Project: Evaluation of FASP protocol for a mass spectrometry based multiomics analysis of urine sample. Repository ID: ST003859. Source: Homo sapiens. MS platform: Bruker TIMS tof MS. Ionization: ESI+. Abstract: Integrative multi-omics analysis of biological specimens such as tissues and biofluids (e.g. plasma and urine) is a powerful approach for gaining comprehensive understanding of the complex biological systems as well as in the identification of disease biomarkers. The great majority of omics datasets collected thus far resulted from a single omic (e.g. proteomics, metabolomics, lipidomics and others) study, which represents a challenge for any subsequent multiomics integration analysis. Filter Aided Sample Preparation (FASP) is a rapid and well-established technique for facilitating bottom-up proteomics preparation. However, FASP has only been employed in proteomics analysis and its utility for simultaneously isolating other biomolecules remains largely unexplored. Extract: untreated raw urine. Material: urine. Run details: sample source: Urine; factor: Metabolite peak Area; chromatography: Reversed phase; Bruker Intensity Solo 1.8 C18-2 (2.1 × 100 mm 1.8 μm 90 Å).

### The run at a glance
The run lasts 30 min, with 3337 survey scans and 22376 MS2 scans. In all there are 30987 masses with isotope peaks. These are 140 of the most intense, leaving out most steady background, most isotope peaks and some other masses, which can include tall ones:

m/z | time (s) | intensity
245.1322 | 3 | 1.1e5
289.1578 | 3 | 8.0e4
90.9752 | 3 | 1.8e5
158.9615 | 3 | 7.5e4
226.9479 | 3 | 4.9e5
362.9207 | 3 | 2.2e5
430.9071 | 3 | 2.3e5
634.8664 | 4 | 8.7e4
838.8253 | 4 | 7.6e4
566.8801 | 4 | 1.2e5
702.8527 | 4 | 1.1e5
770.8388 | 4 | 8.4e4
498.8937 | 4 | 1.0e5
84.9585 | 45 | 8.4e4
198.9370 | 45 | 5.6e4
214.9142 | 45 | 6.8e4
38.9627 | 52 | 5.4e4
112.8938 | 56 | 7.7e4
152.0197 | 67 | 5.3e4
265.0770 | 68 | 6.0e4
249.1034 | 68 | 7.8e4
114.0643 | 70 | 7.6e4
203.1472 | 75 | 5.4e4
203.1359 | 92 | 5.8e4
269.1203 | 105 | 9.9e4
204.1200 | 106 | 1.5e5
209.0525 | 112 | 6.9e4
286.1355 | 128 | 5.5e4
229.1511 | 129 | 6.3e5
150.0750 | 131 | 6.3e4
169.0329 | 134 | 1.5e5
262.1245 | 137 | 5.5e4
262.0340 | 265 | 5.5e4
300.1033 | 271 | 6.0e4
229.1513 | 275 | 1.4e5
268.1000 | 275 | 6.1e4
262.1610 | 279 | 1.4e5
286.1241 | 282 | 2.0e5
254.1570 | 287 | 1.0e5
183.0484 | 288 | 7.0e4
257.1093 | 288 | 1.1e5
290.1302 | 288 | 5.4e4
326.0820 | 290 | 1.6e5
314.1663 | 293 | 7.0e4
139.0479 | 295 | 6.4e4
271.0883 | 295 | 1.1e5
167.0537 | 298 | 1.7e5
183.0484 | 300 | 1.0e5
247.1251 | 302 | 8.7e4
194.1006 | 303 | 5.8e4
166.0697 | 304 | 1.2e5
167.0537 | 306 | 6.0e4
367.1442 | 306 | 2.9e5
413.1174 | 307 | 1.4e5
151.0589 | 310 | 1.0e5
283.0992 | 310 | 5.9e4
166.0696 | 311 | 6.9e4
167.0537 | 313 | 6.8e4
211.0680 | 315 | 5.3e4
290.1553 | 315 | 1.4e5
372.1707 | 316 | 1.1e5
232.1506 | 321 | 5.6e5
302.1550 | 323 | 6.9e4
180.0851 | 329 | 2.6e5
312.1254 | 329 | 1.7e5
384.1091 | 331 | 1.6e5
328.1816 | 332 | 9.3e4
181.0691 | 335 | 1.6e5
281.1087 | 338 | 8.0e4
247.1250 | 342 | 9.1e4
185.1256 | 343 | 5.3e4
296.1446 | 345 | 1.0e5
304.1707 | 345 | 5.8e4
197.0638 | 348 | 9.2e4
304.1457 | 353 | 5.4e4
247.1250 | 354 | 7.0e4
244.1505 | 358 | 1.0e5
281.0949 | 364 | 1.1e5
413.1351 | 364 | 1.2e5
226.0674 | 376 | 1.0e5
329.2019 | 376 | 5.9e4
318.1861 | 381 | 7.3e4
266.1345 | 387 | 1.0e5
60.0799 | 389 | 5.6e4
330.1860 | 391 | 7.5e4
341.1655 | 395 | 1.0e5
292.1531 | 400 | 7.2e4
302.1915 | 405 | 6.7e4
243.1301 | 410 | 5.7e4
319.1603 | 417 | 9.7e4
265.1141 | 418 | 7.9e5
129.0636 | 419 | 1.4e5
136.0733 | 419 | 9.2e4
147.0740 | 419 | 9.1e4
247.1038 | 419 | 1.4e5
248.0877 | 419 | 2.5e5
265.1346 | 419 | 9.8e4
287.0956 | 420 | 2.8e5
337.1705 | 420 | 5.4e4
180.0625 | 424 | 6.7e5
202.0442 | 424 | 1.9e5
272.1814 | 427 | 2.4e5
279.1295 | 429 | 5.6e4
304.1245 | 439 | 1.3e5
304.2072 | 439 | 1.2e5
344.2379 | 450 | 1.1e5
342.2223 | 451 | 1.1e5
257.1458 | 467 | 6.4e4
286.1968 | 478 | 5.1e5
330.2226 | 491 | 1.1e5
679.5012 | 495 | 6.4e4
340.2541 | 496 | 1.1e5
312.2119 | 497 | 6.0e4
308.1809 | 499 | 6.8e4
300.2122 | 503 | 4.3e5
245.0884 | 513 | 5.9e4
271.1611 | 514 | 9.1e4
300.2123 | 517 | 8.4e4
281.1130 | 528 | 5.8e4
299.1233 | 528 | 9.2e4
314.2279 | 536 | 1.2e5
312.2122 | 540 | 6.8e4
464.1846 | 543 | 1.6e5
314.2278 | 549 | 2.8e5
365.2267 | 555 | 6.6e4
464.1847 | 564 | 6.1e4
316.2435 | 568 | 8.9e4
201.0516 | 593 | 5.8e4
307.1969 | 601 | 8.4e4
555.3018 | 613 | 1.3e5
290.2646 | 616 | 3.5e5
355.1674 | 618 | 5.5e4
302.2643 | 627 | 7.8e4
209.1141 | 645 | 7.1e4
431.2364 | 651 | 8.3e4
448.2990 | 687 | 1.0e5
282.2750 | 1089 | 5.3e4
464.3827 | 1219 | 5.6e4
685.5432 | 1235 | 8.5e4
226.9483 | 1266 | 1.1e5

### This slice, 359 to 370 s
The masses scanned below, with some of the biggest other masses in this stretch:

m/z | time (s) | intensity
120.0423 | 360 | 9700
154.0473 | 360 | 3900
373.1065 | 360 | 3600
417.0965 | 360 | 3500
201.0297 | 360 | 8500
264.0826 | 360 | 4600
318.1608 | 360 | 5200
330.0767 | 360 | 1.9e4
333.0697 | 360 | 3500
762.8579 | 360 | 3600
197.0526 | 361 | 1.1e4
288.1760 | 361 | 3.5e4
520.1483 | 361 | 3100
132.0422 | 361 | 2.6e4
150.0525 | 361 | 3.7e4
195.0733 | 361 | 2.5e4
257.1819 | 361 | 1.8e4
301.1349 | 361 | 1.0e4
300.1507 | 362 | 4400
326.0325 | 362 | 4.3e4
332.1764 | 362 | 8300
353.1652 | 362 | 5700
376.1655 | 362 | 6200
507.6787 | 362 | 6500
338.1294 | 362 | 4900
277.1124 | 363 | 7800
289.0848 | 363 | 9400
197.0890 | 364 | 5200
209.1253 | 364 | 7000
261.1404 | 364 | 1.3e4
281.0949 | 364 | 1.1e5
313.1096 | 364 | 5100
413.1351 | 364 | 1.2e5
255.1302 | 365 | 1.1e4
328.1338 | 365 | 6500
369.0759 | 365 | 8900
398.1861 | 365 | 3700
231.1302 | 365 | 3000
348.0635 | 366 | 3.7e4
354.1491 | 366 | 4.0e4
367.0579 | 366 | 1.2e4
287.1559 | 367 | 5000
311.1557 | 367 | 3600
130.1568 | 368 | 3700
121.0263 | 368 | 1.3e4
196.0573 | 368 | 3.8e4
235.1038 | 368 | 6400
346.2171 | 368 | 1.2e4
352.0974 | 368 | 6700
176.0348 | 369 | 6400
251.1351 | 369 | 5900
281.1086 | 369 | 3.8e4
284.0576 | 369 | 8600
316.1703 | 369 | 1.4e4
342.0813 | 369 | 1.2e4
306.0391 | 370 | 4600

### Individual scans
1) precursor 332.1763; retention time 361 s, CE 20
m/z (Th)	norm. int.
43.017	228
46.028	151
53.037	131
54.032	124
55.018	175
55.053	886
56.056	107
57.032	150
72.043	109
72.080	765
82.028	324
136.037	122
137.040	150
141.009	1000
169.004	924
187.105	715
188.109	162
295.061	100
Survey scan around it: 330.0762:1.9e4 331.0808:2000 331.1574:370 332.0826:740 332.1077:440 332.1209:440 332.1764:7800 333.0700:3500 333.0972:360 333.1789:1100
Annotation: C14H26N3O6+; most likely C14H25N3O6 as [M+H]+. No structure assigned.
Peaks:
  187.105: C8H15N2O3+
  82.028: C4H4NO+
  72.080: C4H10N+
  72.043: C3H6NO+
  55.053: C4H7+
  55.018: C3H3O+
  54.032: C3H4N+
  53.037: C4H5+
  46.028: CH4NO+
  43.017: C2H3O+

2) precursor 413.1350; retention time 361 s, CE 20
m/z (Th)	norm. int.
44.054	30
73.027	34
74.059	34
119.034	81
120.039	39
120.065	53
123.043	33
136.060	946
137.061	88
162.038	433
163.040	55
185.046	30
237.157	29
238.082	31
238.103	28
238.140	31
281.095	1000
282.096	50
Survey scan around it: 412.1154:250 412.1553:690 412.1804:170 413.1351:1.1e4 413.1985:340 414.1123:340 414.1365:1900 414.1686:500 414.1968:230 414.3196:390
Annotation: [M+H]+ of C15H20N6O8, probably N6-Threonylcarbamoyladenosine, CC(O)C(NC(=O)Nc1ncnc2c1ncn2C1OC(CO)C(O)C1O)C(=O)O. Likely class: Purine nucleosides.
Possible structures for C15H20N6O8 [M+H]+ (probability):
  N6-Threonylcarbamoyladenosine, CC(O)C(NC(=O)Nc1ncnc2c1ncn2C1OC(CO)C(O)C1O)C(=O)O: 0.72
  something else: 0.28
Peaks:
  120.065: C4H10NO3+ from *NC(C(=O)O)C(C)O

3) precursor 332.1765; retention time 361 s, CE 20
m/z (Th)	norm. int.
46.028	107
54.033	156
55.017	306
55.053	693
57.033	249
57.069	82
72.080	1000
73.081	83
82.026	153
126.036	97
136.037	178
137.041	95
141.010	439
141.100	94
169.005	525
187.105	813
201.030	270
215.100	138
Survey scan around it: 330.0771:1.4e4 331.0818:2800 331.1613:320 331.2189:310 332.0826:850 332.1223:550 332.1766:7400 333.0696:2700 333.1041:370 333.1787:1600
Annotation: C14H26N3O6+; most likely C14H25N3O6 as [M+H]+. No structure assigned.
Peaks:
  215.100: C9H15N2O4+
  187.105: C8H15N2O3+
  141.100: C7H13N2O+
  136.037: C7H6NO2+
  72.080: C4H10N+
  57.069: C4H9+
  57.033: C3H5O+
  55.053: C4H7+
  55.017: C3H3O+
  54.033: C3H4N+
  46.028: CH4NO+

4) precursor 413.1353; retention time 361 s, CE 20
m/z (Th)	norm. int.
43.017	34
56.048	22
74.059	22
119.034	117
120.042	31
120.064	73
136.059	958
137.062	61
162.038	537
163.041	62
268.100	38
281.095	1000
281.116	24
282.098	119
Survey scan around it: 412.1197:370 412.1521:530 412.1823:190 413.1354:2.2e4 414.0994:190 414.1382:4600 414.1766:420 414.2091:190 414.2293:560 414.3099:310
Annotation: [M+H]+ of C15H20N6O8, probably N6-Threonylcarbamoyladenosine, CC(O)C(NC(=O)Nc1ncnc2c1ncn2C1OC(CO)C(O)C1O)C(=O)O.
Possible structures for C15H20N6O8 [M+H]+ (probability):
  N6-Threonylcarbamoyladenosine, CC(O)C(NC(=O)Nc1ncnc2c1ncn2C1OC(CO)C(O)C1O)C(=O)O: 0.73
  something else: 0.27
Peaks:
  120.064: C4H10NO3+ from *NC(C(=O)O)C(C)O

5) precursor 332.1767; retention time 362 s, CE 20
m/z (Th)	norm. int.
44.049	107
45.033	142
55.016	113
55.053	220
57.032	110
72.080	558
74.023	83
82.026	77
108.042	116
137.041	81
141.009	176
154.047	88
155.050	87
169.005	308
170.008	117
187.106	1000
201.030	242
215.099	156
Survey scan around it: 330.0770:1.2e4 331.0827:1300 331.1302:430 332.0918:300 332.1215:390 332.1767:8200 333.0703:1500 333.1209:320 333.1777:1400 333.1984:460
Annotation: C14H26N3O6+; most likely C14H25N3O6 as [M+H]+. No structure assigned.
Peaks:
  215.099: C9H15N2O4+
  187.106: C8H15N2O3+
  155.050: C11H7O+
  108.042: C6H6NO+
  74.023: C2H4NO2+
  72.080: C4H10N+
  55.053: C4H7+
  45.033: C2H5O+
  44.049: C2H6N+

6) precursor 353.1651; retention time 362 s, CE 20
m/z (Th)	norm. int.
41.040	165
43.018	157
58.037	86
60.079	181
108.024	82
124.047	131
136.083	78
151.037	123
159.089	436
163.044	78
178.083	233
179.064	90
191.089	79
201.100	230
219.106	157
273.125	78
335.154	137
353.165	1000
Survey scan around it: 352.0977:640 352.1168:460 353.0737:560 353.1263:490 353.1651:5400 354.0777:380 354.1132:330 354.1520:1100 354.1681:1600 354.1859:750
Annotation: Neutral losses: H2O to 335.154. Fragments with one fitting formula: 60.079 C3H10N+, 43.018 C2H3O+, 41.040 C3H5+. Tentative formulas, best first: C12H25N4O8+, score 0.28.

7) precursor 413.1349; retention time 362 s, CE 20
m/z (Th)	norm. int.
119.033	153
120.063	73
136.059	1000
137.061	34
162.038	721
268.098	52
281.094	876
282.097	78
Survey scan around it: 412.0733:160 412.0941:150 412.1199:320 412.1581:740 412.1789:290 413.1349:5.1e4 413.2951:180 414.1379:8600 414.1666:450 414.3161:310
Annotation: [M+H]+ of C15H20N6O8, probably N6-Threonylcarbamoyladenosine, CC(O)C(NC(=O)Nc1ncnc2c1ncn2C1OC(CO)C(O)C1O)C(=O)O. Likely class: Purine nucleosides.
Possible structures for C15H20N6O8 [M+H]+ (probability):
  N6-Threonylcarbamoyladenosine, CC(O)C(NC(=O)Nc1ncnc2c1ncn2C1OC(CO)C(O)C1O)C(=O)O: 0.75
  something else: 0.25
Peaks:
  281.094: C9H17N2O8+
  268.098: C9H18NO8+
  162.038: C5H8NO5+

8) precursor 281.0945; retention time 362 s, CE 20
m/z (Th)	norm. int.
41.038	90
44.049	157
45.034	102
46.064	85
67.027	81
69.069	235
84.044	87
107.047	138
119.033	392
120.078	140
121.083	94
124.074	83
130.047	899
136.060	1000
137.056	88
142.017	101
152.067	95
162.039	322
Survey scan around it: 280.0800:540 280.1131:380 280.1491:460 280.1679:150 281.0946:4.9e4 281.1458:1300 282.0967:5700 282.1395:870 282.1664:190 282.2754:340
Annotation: Comes out with scan 2, which has this ion among its fragments, so it may be a piece formed before the scan. From this scan alone: C10H13N6O4+; most likely C10H12N6O4 as [M+H]+. No structure assigned. This scan alone may not settle the call.
Possible structures for C10H12N6O4 [M+H]+ (probability):
  3-hydroxy-2-(7H-purin-6-ylcarbamoylamino)butanoic acid, CC(O)C(NC(=O)Nc1ncnc2nc[nH]c12)C(=O)O: 0.15
  5-(6-aminopurin-9-yl)-3,4-dihydroxyoxolane-2-carboxamide, NC(=O)C1OC(n2cnc3c(N)ncnc32)C(O)C1O: 0.04
  something else: 0.81
Peaks:
  162.039: C6H4N5O+
  119.033: C4H7O4+
  84.044: C4H6NO+
  69.069: C5H9+
  67.027: C3H3N2+
  46.064: C2H8N+
  45.034: C2H5O+
  44.049: C2H6N+
  41.038: C3H5+

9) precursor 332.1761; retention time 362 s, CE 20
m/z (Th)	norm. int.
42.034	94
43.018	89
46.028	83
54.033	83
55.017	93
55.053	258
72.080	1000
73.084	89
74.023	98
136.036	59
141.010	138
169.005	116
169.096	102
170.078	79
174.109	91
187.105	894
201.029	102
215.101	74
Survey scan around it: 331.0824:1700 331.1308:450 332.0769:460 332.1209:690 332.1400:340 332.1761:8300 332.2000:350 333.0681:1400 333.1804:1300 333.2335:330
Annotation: C14H26N3O6+; most likely C14H25N3O6 as [M+H]+. No structure assigned.
Peaks:
  215.101: C9H15N2O4+
  187.105: C8H15N2O3+
  170.078: C3H12N3O5+
  169.096: C8H13N2O2+
  74.023: C2H4NO2+
  72.080: C4H10N+
  55.053: C4H7+
  55.017: C3H3O+
  54.033: C3H4N+
  46.028: CH4NO+
  43.018: C2H3O+
  42.034: C2H4N+

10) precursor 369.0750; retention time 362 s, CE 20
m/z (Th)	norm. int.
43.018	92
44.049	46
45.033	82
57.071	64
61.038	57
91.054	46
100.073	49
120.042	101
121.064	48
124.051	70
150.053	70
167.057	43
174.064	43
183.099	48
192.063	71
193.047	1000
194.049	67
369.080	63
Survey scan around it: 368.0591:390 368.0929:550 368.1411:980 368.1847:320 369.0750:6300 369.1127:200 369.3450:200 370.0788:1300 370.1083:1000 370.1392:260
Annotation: Best ion formula, uncertain: C16H17O10+. This scan alone may not settle the call.
Possible structures for C16H16O10 [M+H]+ (probability):
  Cc1cc(=O)oc2c(OC3OC(C(=O)O)C(O)C(O)C3O)c(O)ccc12: 0.07
  O=C(O)C1OC(Oc2ccc3cc(CO)oc(=O)c3c2)C(O)C(O)C1O: 0.04
  something else: 0.89
Peaks:
  369.080: precursor
  193.047: C10H9O4+
  121.064: C8H9O+
  91.054: C7H7+
  57.071: C4H9+
  45.033: C2H5O+
  43.018: C2H3O+

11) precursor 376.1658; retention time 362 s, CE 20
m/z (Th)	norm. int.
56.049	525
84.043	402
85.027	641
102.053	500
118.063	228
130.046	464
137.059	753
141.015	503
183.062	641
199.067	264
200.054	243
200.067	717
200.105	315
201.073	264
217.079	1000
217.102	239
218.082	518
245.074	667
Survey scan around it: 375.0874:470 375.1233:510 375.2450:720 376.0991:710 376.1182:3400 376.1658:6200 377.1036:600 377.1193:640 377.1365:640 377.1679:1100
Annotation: Fragments with one fitting formula: 102.053 C4H8NO2+, 56.049 C3H6N+. Tentative formulas, best first: C13H27N3NaO8+, score 0.09.

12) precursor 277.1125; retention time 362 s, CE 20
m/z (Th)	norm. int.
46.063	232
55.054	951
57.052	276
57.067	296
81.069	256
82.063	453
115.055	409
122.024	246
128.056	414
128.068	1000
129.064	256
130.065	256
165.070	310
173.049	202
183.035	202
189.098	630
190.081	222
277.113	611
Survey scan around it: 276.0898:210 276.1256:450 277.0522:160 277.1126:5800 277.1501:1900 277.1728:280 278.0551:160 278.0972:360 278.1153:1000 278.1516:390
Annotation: Ion formula C12H18N2NaO4+; adduct and structure open. This ion alone may not settle the call.
Peaks:
  277.113: precursor
  190.081: C9H13NNaO2+
  189.098: C9H14N2NaO+
  183.035: C5H8N2NaO4+
  130.065: C9H8N+
  128.068: C4H11NNaO2+
  122.024: C6H4NO2+
  115.055: C9H7+
  82.063: C3H9NNa+
  81.069: C6H9+
  55.054: C4H7+
  46.063: C2H8N+

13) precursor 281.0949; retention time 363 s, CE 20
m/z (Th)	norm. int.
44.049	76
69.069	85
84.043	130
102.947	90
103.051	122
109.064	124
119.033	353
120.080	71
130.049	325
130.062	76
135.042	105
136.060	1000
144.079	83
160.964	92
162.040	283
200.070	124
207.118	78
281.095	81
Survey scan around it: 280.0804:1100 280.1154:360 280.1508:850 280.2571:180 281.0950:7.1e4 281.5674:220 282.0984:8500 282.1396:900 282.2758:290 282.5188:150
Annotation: Appears at about the same time as scan 2, which has this ion among its fragments, so it may be a piece broken off in the ion source. From this scan alone: C10H13N6O4+; most likely C10H12N6O4 as [M+H]+. No structure assigned. This scan alone may not settle the call.
Possible structures for C10H12N6O4 [M+H]+ (probability):
  3-hydroxy-2-(7H-purin-6-ylcarbamoylamino)butanoic acid, CC(O)C(NC(=O)Nc1ncnc2nc[nH]c12)C(=O)O: 0.15
  5-(6-aminopurin-9-yl)-3,4-dihydroxyoxolane-2-carboxamide, NC(=O)C1OC(n2cnc3c(N)ncnc32)C(O)C1O: 0.04
  something else: 0.81
Peaks:
  281.095: precursor
  162.040: C6H4N5O+
  130.049: C5H8NO3+
  103.051: C3H7N2O2+
  84.043: C4H6NO+
  69.069: C5H9+
  44.049: C2H6N+

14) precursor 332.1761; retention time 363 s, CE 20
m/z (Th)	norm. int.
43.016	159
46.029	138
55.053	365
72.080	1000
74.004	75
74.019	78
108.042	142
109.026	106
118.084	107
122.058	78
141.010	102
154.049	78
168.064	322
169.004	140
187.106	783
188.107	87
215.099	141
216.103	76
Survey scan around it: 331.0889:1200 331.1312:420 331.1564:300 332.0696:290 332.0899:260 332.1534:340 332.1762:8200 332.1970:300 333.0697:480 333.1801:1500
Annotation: C14H26N3O6+; most likely C14H25N3O6 as [M+H]+. No structure assigned. This scan alone may not settle the call.
Peaks:
  216.103: C13H14NO2+
  215.099: C9H15N2O4+
  187.106: C8H15N2O3+
  168.064: C8H10NO3+
  154.049: C7H8NO3+
  122.058: C7H8NO+
  118.084: C5H12NO2+
  108.042: C6H6NO+
  72.080: C4H10N+
  55.053: C4H7+
  46.029: CH4NO+

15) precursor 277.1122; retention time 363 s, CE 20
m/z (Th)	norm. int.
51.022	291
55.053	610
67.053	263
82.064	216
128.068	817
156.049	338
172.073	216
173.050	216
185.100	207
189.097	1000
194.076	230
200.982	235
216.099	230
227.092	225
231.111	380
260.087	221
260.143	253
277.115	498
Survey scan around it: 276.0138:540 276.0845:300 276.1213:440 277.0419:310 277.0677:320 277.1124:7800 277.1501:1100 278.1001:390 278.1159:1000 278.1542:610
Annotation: Ion formula C12H18N2NaO4+; adduct and structure open. This ion alone may not settle the call.
Peaks:
  277.115: precursor
  260.087: C12H15NNaO4+
  231.111: C11H16N2NaO2+
  216.099: C11H15NNaO2+
  194.076: C8H13NNaO3+
  189.097: C9H14N2NaO+
  128.068: C4H11NNaO2+
  55.053: C4H7+
  51.022: C4H3+

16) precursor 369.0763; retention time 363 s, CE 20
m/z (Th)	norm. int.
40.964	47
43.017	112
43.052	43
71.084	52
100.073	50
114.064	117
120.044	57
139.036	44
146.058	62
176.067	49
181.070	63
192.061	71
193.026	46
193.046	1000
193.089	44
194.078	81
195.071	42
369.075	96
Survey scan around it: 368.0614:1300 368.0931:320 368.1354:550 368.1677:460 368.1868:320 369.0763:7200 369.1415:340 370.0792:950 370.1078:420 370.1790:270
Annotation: Best ion formula, uncertain: C16H17O10+. This scan alone may not settle the call. Some main peaks are unassigned, so the spectrum may be mixed.

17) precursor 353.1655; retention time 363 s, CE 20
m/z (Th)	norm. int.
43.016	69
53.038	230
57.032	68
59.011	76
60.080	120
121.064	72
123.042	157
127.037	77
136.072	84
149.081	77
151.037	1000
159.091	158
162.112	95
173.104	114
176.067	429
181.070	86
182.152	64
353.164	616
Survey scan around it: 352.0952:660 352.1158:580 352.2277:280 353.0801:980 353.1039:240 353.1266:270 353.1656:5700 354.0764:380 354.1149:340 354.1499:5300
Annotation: Neutral losses: C6H12O6 to 173.104. Fragments with one fitting formula: 60.080 C3H10N+, 59.011 C2H3O2+, 57.032 C3H5O+, 43.016 C2H3O+.

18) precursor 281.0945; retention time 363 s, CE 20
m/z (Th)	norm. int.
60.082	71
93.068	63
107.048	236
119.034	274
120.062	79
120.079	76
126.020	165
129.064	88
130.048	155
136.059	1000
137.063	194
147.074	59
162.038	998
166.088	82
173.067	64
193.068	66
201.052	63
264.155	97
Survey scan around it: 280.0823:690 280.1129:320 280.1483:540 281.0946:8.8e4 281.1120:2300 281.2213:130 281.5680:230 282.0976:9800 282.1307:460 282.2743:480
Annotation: Comes out with scan 2, whose fragments include this mass, so it may be a piece broken off in the ion source. Without that clue: C10H13N6O4+; most likely C10H12N6O4 as [M+H]+. No structure assigned. This scan alone may not settle the call.
Possible structures for C10H12N6O4 [M+H]+ (probability):
  3-hydroxy-2-(7H-purin-6-ylcarbamoylamino)butanoic acid, CC(O)C(NC(=O)Nc1ncnc2nc[nH]c12)C(=O)O: 0.13
  5-(6-aminopurin-9-yl)-3,4-dihydroxyoxolane-2-carboxamide, NC(=O)C1OC(n2cnc3c(N)ncnc32)C(O)C1O: 0.04
  something else: 0.83
Peaks:
  201.052: C8H5N6O+
  173.067: C5H9N4O3+
  136.059: C4H10NO4+
  130.048: C5H8NO3+
  129.064: C5H9N2O2+

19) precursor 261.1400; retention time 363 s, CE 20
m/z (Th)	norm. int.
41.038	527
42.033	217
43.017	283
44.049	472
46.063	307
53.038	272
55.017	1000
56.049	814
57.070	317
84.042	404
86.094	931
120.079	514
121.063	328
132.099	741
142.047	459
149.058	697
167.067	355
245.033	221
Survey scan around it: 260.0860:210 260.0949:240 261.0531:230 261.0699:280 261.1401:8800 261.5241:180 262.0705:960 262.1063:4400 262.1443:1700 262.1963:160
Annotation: Best ion formula, uncertain: C11H21N2O5+. This scan alone may not settle the call.
Peaks:
  167.067: C4H11N2O5+
  149.058: C9H9O2+
  132.099: C6H14NO2+
  121.063: C8H9O+
  120.079: C8H10N+
  86.094: C5H12N+
  57.070: C4H9+
  56.049: C3H6N+
  55.017: C3H3O+
  53.038: C4H5+
  46.063: C2H8N+
  44.049: C2H6N+
  43.017: C2H3O+
  42.033: C2H4N+
  41.038: C3H5+

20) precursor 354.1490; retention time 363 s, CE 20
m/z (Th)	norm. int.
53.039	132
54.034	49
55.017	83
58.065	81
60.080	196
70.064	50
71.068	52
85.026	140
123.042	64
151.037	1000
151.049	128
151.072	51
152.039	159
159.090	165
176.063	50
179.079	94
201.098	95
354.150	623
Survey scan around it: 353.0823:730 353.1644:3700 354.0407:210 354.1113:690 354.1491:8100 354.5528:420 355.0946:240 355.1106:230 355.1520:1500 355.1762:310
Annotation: Ion formula C17H24NO7+; adduct and structure open. This scan alone may not settle the call.
Peaks:
  354.150: precursor
  151.037: C8H7O3+
  123.042: C7H7O2+
  70.064: C4H8N+
  60.080: C3H10N+
  58.065: C3H8N+
  55.017: C3H3O+
  54.034: C3H4N+
  53.039: C4H5+

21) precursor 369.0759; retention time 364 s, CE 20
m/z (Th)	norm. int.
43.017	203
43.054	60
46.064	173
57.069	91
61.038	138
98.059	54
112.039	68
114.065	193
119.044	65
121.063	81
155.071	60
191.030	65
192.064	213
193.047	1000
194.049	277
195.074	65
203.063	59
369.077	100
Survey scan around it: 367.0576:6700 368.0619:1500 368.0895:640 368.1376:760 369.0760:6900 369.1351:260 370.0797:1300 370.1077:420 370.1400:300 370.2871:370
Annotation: Best ion formula, uncertain: C16H17O10+. This scan alone may not settle the call.
Possible structures for C16H16O10 [M+H]+ (probability):
  Cc1cc(=O)oc2c(OC3OC(C(=O)O)C(O)C(O)C3O)c(O)ccc12: 0.06
  O=C(O)C1OC(Oc2ccc3cc(CO)oc(=O)c3c2)C(O)C(O)C1O: 0.04
  something else: 0.90
Peaks:
  369.077: precursor
  193.047: C10H9O4+
  155.071: C8H11O3+
  121.063: C8H9O+
  57.069: C4H9+
  43.054: C3H7+
  43.017: C2H3O+

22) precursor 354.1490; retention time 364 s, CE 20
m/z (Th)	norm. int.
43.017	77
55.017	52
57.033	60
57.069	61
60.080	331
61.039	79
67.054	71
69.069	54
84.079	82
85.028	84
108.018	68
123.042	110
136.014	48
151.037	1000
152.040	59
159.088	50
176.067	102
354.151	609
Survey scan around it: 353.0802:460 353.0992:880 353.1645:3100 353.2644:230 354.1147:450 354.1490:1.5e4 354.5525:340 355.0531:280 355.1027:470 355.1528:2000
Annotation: Ion formula C17H24NO7+; adduct and structure open.
Peaks:
  354.151: precursor
  151.037: C8H7O3+
  123.042: C7H7O2+
  85.028: C4H5O2+
  84.079: C5H10N+
  69.069: C5H9+
  67.054: C5H7+
  60.080: C3H10N+
  57.069: C4H9+
  57.033: C3H5O+
  55.017: C3H3O+
  43.017: C2H3O+

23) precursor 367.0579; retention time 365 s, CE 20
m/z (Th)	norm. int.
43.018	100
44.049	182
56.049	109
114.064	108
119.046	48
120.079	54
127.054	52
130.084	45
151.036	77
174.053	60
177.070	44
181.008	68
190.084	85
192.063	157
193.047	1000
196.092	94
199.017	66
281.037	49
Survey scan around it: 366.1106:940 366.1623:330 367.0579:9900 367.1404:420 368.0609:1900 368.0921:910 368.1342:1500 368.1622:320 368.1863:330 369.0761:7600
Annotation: Fragments with one fitting formula: 56.049 C3H6N+, 44.049 C2H6N+, 43.018 C2H3O+.

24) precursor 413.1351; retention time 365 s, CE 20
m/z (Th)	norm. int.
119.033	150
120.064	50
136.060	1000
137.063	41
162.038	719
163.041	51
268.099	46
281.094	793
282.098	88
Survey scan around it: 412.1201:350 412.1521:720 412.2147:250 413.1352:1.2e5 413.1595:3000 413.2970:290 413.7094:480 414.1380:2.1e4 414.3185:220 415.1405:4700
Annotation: [M+H]+ of C15H20N6O8, probably N6-Threonylcarbamoyladenosine, CC(O)C(NC(=O)Nc1ncnc2c1ncn2C1OC(CO)C(O)C1O)C(=O)O. Likely class: Purine nucleosides.
Possible structures for C15H20N6O8 [M+H]+ (probability):
  N6-Threonylcarbamoyladenosine, CC(O)C(NC(=O)Nc1ncnc2c1ncn2C1OC(CO)C(O)C1O)C(=O)O: 0.75
  something else: 0.25
Peaks:
  281.094: C9H17N2O8+
  268.099: C9H18NO8+

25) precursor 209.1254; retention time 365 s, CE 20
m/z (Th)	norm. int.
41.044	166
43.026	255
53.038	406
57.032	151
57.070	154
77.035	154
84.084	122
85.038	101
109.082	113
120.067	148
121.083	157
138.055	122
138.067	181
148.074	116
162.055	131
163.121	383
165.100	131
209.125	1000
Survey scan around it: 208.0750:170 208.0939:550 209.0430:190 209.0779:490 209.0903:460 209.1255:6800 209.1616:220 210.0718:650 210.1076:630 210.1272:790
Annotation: Best ion formula, uncertain: C11H17N2O2+. This scan alone may not settle the call.
Peaks:
  165.100: C9H13N2O+
  163.121: C10H15N2+
  148.074: C9H10NO+
  138.055: C7H8NO2+
  85.038: C3H5N2O+
  57.070: C4H9+
  57.032: C3H5O+
  53.038: C4H5+

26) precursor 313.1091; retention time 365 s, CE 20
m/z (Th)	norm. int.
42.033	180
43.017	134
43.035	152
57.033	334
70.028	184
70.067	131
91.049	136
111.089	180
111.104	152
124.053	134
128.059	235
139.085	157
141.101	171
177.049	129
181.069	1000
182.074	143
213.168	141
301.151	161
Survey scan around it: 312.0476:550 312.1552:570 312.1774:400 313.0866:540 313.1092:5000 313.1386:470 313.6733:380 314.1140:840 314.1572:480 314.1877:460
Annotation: Neutral losses: C5H8O4 to 181.069. Fragments with one fitting formula: 70.067 C4H8N+, 70.028 C3H4NO+, 57.033 C3H5O+, 43.017 C2H3O+, 42.033 C2H4N+.

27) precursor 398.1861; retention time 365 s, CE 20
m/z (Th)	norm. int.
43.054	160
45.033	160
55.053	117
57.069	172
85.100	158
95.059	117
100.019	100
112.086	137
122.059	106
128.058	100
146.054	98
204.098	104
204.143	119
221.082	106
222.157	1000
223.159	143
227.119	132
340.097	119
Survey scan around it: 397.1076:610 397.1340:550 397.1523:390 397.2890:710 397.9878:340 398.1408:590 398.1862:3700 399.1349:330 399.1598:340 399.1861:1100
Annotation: Neutral losses: C6H8O6 to 222.157. Fragments with one fitting formula: 85.100 C6H13+, 57.069 C4H9+, 55.053 C4H7+, 45.033 C2H5O+, 43.054 C3H7+.

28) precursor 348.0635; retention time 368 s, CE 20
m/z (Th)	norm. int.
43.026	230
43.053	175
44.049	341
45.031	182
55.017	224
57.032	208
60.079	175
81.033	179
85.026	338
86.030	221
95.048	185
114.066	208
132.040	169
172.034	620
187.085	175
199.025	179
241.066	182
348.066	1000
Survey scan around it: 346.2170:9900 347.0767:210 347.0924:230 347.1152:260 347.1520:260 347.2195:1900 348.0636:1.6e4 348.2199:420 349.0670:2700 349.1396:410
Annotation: Neutral losses: C6H8O6 to 172.034. Fragments with one fitting formula: 60.079 C3H10N+, 57.032 C3H5O+, 55.017 C3H3O+, 45.031 C2H5O+, 44.049 C2H6N+, 43.053 C3H7+.

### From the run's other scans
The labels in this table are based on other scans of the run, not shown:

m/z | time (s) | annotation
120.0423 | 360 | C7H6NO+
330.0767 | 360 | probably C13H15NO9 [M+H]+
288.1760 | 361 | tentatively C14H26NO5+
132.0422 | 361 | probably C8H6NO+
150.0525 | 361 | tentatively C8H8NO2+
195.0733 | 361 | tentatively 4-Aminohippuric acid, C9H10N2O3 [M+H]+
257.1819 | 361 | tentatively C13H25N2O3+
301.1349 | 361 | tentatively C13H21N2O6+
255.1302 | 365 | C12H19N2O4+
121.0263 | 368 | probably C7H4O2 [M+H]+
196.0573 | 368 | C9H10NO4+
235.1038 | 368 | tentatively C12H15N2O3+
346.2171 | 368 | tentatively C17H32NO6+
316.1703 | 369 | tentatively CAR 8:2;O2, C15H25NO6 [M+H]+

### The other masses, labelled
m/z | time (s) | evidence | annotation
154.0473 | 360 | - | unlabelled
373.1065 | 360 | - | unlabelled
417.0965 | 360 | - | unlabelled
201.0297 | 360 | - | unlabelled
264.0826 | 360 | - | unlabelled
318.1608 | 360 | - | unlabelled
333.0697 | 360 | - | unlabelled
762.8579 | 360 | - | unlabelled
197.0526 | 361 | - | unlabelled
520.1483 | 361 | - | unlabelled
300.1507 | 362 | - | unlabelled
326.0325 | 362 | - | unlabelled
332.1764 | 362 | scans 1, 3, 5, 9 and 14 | probably C14H25N3O6 [M+H]+
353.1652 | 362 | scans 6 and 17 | unlabelled
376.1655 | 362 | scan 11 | unlabelled
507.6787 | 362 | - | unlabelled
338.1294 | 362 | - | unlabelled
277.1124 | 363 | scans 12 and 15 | probably C12H18N2NaO4+
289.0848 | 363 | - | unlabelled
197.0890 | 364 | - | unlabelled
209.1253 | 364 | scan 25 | tentatively C11H17N2O2+
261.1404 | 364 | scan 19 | tentatively C11H21N2O5+
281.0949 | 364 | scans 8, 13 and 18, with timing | C10H13N6O4+, probably an in-source fragment of the molecule that gives 413.1351 (likely N6-Threonylcarbamoyladenosine)
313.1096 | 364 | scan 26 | unlabelled
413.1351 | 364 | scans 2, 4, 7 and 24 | likely N6-Threonylcarbamoyladenosine, C15H20N6O8 [M+H]+
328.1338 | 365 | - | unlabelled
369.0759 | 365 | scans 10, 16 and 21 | tentatively C16H17O10+
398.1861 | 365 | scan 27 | unlabelled
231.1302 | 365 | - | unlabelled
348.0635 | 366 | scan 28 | unlabelled
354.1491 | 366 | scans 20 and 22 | probably C17H24NO7+
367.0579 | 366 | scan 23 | unlabelled
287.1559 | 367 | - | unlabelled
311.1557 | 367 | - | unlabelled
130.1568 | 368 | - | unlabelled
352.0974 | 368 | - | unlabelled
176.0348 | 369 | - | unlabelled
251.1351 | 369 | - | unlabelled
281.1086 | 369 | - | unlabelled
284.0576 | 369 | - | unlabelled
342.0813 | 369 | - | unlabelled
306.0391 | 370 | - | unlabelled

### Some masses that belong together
- At 364 s, 2 masses probably come from one molecule, likely N6-Threonylcarbamoyladenosine (C15H20N6O8): 413.1351 [M+H]+ and 281.0949 fragment.